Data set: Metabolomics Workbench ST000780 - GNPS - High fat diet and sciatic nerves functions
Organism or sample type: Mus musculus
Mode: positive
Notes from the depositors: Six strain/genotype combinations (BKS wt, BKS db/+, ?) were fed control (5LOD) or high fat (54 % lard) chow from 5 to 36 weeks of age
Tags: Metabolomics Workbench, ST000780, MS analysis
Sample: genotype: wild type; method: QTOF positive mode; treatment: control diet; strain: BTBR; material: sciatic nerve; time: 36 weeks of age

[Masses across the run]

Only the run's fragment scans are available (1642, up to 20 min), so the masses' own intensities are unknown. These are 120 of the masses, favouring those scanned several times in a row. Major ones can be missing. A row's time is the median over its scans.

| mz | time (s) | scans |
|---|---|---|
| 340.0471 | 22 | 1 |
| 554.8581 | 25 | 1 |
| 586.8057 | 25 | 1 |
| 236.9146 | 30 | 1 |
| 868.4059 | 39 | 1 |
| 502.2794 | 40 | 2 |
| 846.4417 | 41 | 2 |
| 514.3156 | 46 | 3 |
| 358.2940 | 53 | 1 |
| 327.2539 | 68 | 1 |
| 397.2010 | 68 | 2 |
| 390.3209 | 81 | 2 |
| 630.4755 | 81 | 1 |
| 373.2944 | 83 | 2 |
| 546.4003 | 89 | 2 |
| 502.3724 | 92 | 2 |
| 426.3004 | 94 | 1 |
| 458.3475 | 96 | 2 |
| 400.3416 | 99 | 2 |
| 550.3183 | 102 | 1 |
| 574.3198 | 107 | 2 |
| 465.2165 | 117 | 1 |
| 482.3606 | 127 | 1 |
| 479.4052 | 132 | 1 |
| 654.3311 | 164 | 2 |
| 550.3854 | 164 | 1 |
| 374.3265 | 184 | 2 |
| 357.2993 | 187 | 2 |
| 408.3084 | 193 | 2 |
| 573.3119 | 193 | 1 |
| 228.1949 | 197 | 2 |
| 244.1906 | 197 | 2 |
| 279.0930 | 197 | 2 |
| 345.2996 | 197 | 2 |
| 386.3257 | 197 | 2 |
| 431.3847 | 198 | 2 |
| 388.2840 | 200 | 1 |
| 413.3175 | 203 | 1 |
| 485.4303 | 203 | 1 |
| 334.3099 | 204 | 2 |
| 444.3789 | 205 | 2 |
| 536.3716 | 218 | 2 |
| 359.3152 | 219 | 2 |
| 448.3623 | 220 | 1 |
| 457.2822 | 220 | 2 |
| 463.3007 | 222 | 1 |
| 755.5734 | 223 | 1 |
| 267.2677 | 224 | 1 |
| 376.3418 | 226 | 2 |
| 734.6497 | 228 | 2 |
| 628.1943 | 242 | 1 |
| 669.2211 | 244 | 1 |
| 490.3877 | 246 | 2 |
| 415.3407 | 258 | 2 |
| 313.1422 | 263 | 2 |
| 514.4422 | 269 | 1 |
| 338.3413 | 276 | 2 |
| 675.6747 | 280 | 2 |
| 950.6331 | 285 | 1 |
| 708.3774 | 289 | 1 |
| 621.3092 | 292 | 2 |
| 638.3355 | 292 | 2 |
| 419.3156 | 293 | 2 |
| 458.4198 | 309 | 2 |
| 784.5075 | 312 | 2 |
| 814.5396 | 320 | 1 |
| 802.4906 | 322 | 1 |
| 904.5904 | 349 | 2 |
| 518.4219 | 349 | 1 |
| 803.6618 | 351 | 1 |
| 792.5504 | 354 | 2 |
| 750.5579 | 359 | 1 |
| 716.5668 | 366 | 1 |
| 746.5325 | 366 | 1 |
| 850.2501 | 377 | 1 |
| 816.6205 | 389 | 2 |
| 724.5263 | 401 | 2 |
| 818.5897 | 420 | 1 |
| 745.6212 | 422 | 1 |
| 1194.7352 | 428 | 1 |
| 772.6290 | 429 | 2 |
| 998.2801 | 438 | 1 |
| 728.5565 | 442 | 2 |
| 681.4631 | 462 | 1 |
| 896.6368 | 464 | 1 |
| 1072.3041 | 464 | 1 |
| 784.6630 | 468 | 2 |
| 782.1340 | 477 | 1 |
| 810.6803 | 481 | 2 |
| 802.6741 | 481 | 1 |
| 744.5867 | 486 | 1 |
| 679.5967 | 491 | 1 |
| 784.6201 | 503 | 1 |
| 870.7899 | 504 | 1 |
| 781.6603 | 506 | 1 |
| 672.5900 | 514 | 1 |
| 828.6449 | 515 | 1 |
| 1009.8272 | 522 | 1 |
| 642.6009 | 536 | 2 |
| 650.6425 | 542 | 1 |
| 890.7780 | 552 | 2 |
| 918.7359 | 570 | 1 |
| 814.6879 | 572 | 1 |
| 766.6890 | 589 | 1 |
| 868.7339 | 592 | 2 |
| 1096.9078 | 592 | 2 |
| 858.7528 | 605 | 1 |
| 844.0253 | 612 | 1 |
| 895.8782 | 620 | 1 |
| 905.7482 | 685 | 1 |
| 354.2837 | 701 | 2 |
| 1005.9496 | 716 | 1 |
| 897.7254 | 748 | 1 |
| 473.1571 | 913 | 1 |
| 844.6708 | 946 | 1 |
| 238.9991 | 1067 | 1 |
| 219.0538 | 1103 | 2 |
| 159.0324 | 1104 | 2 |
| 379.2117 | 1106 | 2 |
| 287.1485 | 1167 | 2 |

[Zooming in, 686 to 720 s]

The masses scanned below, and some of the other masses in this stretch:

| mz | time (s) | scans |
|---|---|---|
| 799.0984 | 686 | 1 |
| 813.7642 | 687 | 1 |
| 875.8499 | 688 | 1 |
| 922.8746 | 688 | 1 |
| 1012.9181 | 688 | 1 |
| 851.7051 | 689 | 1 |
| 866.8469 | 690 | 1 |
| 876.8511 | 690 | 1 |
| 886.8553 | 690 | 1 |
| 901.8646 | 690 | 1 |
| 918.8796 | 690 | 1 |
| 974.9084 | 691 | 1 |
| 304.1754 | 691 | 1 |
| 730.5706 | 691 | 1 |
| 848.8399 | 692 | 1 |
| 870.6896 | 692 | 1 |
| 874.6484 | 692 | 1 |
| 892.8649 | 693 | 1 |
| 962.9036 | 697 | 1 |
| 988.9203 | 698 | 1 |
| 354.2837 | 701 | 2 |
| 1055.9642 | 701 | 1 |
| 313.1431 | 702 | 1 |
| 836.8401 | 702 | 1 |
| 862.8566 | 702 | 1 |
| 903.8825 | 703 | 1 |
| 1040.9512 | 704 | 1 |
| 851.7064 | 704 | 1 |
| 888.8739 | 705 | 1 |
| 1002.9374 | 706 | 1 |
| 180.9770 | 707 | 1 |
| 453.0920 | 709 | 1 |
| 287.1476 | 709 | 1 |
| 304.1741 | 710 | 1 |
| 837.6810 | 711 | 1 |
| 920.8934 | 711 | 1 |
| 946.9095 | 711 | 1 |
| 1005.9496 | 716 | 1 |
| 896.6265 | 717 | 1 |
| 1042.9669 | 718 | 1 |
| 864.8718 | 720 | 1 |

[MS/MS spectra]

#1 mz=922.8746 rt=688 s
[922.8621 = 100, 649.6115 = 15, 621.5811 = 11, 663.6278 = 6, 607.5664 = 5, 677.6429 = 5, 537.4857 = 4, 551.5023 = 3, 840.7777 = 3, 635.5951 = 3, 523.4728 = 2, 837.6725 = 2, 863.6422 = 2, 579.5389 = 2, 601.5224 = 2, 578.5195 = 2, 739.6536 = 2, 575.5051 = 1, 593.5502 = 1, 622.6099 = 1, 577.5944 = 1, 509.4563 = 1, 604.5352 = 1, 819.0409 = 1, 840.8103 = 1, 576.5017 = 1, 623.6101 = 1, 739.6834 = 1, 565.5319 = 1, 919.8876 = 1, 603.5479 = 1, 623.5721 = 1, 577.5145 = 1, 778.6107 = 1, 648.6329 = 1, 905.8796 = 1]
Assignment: Lipid: TG 55:0 (C58H112O6, [M+NH4]+). Only the total of carbons and double bonds is known.
Assigned peaks:
  840.8103 C52H106NO6+ (C6H10 lost)
  739.6834 C46H91O6+
  677.6429 C44H85O4+
  663.6278 C43H83O4+
  649.6115 C42H81O4+
  635.5951 C41H79O4+
  621.5811 C40H77O4+
  607.5664 C39H75O4+
  593.5502 C38H73O4+
  579.5389 C37H71O4+
  577.5944 C39H77O2+
  551.5023 C35H67O4+
  537.4857 C34H65O4+
  523.4728 C33H63O4+
  509.4563 C32H61O4+

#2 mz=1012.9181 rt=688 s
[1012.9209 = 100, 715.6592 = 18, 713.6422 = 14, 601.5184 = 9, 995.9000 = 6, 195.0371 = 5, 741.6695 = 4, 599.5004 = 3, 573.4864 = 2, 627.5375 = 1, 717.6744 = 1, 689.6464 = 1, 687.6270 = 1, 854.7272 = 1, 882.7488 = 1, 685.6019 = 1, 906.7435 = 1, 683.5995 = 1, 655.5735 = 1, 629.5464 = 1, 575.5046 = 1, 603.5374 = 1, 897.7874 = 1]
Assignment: The ion is best explained as C65H122NO6+.
Assigned peaks:
  1012.9209 precursor
  995.9000 C65H119O6+ (NH3 lost)
  741.6695 C48H87NO4+•
  717.6744 C47H89O4+
  715.6592 C47H87O4+
  713.6422 C47H85O4+
  689.6464 C45H85O4+
  687.6270 C45H83O4+
  627.5375 C41H71O4+
  601.5184 C39H69O4+
  573.4864 C37H65O4+

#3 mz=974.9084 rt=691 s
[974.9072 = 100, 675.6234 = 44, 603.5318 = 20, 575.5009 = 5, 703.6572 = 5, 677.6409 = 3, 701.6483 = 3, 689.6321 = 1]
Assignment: The ion is C62H120NO6+. (p = 1.00). Class: Glycerolipids.
Assigned peaks:
  974.9072 precursor
  703.6572 C46H87O4+
  701.6483 C46H85O4+
  675.6234 C43H81NO4+•

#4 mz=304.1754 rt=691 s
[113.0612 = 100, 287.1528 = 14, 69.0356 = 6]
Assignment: Fragments with one fitting formula: 113.0612 C6H9O2+. Ranked ion formulas (unconfirmed): C14H26NO6+ 0.75.

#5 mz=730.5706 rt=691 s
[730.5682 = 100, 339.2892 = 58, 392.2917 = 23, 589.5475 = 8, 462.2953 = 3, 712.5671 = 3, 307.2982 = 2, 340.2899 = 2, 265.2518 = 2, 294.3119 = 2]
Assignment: Lipid PE O-36:2 (C41H80NO7P, [M+H]+), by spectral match. Class: ether phosphatidylethanolamine.
Assigned peaks:
  712.5671 C41H79NO6P+ (H2O lost)
  392.2917 C20H43NO4P+
  339.2892 C21H39O3+
  265.2518 C18H33O+

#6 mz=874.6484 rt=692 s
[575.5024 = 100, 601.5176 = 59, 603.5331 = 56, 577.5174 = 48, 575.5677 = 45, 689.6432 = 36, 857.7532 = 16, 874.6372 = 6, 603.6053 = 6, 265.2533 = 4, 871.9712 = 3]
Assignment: PS 42:1, C48H92NO10P, [M+H]+; phosphatidylserine by its class-specific fragments. Sum composition; the individual chains are not resolved.
Assigned peaks:
  603.5331 C39H71O4+
  601.5176 C39H69O4+
  577.5174 C37H69O4+
  575.5024 C37H67O4+

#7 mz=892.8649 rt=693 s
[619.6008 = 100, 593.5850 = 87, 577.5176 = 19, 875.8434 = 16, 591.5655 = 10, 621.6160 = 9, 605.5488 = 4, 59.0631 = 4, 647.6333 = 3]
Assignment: Tentative composition C57H114NO5+.
Assigned peaks:
  875.8434 C57H111O5+ (NH3 lost)
  621.6160 C41H81O3+
  619.6008 C41H79O3+
  593.5850 C39H77O3+

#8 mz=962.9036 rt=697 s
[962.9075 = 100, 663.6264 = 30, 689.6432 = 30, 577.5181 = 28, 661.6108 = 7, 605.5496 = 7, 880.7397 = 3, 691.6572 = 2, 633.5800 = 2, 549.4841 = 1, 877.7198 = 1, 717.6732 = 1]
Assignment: Level 3: TG 58:1 | C61H116O6 | [M+NH4]+.
Assigned peaks:
  962.9075 precursor
  691.6572 C45H87O4+
  689.6432 C45H85O4+
  663.6264 C43H83O4+
  661.6108 C43H81O4+
  633.5800 C41H77O4+
  605.5496 C39H73O4+
  577.5181 C37H69O4+

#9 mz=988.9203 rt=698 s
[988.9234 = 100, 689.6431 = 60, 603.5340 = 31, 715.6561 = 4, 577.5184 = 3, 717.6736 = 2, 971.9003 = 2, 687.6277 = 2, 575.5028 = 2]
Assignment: [M+NH4]+ of TG 60:2, C63H118O6 (rule-based lipid annotation).
Assigned peaks:
  988.9234 precursor
  717.6736 C47H89O4+
  689.6431 C45H85O4+
  603.5340 C39H71O4+
  577.5184 C37H69O4+

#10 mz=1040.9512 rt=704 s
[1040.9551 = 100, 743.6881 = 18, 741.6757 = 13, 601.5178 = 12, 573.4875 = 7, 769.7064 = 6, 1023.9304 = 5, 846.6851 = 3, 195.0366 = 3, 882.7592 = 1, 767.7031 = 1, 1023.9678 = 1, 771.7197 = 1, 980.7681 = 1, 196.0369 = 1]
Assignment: Ion C67H126NO6+, likely [M+NH4]+ of C67H122O6; structure open. (p = 0.97). Class: Glycerolipids.
Assigned peaks:
  1040.9551 precursor
  1023.9304 C67H123O6+ (NH3 lost)
  769.7064 C51H93O4+
  743.6881 C49H91O4+
  741.6757 C49H89O4+
  601.5178 C39H69O4+
  573.4875 C37H65O4+

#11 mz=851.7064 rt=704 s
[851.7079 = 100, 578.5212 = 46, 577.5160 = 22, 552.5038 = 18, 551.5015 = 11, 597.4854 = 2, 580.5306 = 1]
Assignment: The ion is C53H96NaO6+. Another ion of the same compound would help confirm this.

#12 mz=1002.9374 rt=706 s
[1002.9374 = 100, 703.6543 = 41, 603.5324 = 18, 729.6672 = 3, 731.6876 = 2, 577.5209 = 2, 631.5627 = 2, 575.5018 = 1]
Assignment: The ion is C64H124NO6+. (p = 0.99). Class: Glycerolipids.
Assigned peaks:
  1002.9374 precursor
  703.6543 C45H85NO4+•
  603.5324 C39H71O4+
  577.5209 C37H69O4+

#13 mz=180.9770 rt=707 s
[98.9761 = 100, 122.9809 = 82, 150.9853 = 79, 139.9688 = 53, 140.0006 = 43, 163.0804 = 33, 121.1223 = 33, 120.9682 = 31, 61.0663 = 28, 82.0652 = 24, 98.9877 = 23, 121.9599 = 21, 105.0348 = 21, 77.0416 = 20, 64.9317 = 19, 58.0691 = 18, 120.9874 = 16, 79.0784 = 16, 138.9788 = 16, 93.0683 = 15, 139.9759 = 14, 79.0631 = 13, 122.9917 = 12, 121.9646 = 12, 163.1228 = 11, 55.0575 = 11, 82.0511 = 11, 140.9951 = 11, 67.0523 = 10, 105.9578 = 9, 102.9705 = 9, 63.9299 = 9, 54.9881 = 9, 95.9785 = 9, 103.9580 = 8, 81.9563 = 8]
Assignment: Reads as inorganic or metal-containing ion. This scan alone may not settle the call. (p = 0.77)

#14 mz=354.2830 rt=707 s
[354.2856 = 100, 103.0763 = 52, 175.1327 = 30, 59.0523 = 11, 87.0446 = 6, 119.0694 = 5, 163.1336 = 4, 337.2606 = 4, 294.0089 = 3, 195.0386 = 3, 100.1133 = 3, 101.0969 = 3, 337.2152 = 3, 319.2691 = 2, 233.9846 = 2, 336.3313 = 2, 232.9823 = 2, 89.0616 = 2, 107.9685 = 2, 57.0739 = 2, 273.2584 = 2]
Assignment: [M+NH4]+ of C17H36O6; best candidate, uncertain: CCCCOCCOCCOCOCCOCCOCCCC. (p = 0.60). Class: Organooxygen compounds.
Assigned peaks:
  354.2856 precursor
  337.2606 C17H37O6+ (NH3 lost)
  175.1327 C9H19O3+
  163.1336 C8H19O3+
  103.0763 C5H11O2+
  101.0969 C6H13O+
  87.0446 C4H7O2+
Ranked candidates for C17H36O6 [M+NH4]+:
  CCCCOCCOCCOCOCCOCCOCCCC 60%
  other 40%

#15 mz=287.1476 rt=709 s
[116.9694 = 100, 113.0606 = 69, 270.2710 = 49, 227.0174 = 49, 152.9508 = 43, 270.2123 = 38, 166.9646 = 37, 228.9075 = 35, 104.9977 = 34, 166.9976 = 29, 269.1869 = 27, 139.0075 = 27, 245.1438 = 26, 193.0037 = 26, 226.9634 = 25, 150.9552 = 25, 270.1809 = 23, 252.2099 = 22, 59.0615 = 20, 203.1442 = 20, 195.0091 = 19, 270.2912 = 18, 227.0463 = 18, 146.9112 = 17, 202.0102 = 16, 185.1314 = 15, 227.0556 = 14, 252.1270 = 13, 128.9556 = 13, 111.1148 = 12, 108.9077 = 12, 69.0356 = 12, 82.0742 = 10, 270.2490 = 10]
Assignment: The ion is C14H23O6+. Another ion of the same compound would help confirm this.

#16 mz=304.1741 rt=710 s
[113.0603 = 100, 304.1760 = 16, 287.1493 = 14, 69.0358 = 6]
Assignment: The ion is C14H26NO6+. (p = 1.00). Class: Carboxylic acids and derivatives.
Assigned peaks:
  304.1760 precursor
  287.1493 C14H23O6+ (NH3 lost)
  113.0603 C6H9O2+

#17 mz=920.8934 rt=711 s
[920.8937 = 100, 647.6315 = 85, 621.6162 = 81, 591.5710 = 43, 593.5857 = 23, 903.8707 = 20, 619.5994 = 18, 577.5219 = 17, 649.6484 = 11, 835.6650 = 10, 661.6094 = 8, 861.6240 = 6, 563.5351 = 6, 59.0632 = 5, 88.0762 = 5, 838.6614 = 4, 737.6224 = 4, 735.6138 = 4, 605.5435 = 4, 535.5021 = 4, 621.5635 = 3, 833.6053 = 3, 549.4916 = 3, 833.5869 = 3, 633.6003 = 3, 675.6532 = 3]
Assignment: Tentative composition C59H118NO5+.
Assigned peaks:
  920.8937 precursor
  903.8707 C59H115O5+ (NH3 lost)
  649.6484 C43H85O3+
  647.6315 C43H83O3+
  621.6162 C41H81O3+
  593.5857 C39H77O3+
  591.5710 C39H75O3+

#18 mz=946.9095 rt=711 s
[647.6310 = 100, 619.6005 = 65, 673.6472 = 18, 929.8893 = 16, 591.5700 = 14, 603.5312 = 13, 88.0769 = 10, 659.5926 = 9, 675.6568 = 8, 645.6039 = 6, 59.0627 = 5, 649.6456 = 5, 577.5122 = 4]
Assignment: Ion C61H120NO5+, likely [M+NH4]+ of C61H116O5; structure open. (p = 0.98). Class: Glycerolipids.
Assigned peaks:
  929.8893 C61H117O5+ (NH3 lost)
  673.6472 C45H85O3+
  647.6310 C43H83O3+
  619.6005 C41H79O3+
  591.5700 C39H75O3+

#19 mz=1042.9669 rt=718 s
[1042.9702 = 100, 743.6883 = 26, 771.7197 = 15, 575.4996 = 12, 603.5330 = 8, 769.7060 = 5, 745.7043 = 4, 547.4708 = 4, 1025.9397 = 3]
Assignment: Tentative composition C67H128NO6+.
Assigned peaks:
  1042.9702 precursor
  771.7197 C51H95O4+
  769.7060 C51H93O4+
  745.7043 C49H93O4+
  743.6883 C49H91O4+
  603.5330 C39H71O4+

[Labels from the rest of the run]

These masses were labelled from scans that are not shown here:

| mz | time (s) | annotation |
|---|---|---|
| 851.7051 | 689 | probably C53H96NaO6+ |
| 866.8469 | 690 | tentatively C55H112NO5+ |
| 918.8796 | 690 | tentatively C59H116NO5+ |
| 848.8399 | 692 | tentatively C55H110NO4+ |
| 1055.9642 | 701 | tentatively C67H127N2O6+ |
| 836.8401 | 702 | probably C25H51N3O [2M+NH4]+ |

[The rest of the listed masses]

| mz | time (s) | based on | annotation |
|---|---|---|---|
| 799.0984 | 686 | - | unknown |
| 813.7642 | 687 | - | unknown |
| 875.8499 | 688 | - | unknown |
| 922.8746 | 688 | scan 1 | TG 55:0, C58H112O6 [M+NH4]+ |
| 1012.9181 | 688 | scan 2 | C65H122NO6+ |
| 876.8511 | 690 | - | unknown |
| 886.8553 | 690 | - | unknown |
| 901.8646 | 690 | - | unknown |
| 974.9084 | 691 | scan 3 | C62H120NO6+ |
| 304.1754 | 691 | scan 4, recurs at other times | unknown (perhaps background, or a peak's tail) |
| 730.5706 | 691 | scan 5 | putatively PE O-36:2, C41H80NO7P [M+H]+ |
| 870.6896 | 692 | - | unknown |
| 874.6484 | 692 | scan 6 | PS 42:1, C48H92NO10P [M+H]+ |
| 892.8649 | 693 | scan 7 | tentatively C57H114NO5+ |
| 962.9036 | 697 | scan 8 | TG 58:1, C61H116O6 [M+NH4]+ |
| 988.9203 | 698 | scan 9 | TG 60:2, C63H118O6 [M+NH4]+ |
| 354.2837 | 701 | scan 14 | tentatively CCCCOCCOCCOCOCCOCCOCCCC, C17H36O6 [M+NH4]+, usually a lab contaminant |
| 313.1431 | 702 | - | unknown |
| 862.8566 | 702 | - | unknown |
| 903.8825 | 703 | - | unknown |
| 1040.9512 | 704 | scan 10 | probably C67H122O6 [M+NH4]+ |
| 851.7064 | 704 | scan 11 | probably C53H96NaO6+ |
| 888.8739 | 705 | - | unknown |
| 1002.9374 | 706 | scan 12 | C64H124NO6+ |
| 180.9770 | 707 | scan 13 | probably an inorganic or metal-containing ion |
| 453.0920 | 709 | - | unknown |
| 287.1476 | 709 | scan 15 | probably C14H23O6+ |
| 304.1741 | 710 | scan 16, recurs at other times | C14H26NO6+ (perhaps background, or a peak's tail) |
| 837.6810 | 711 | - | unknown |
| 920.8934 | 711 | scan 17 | tentatively C59H118NO5+ |
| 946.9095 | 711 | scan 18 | probably C61H116O5 [M+NH4]+ |
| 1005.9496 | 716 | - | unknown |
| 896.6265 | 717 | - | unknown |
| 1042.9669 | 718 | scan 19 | tentatively C67H128NO6+ |
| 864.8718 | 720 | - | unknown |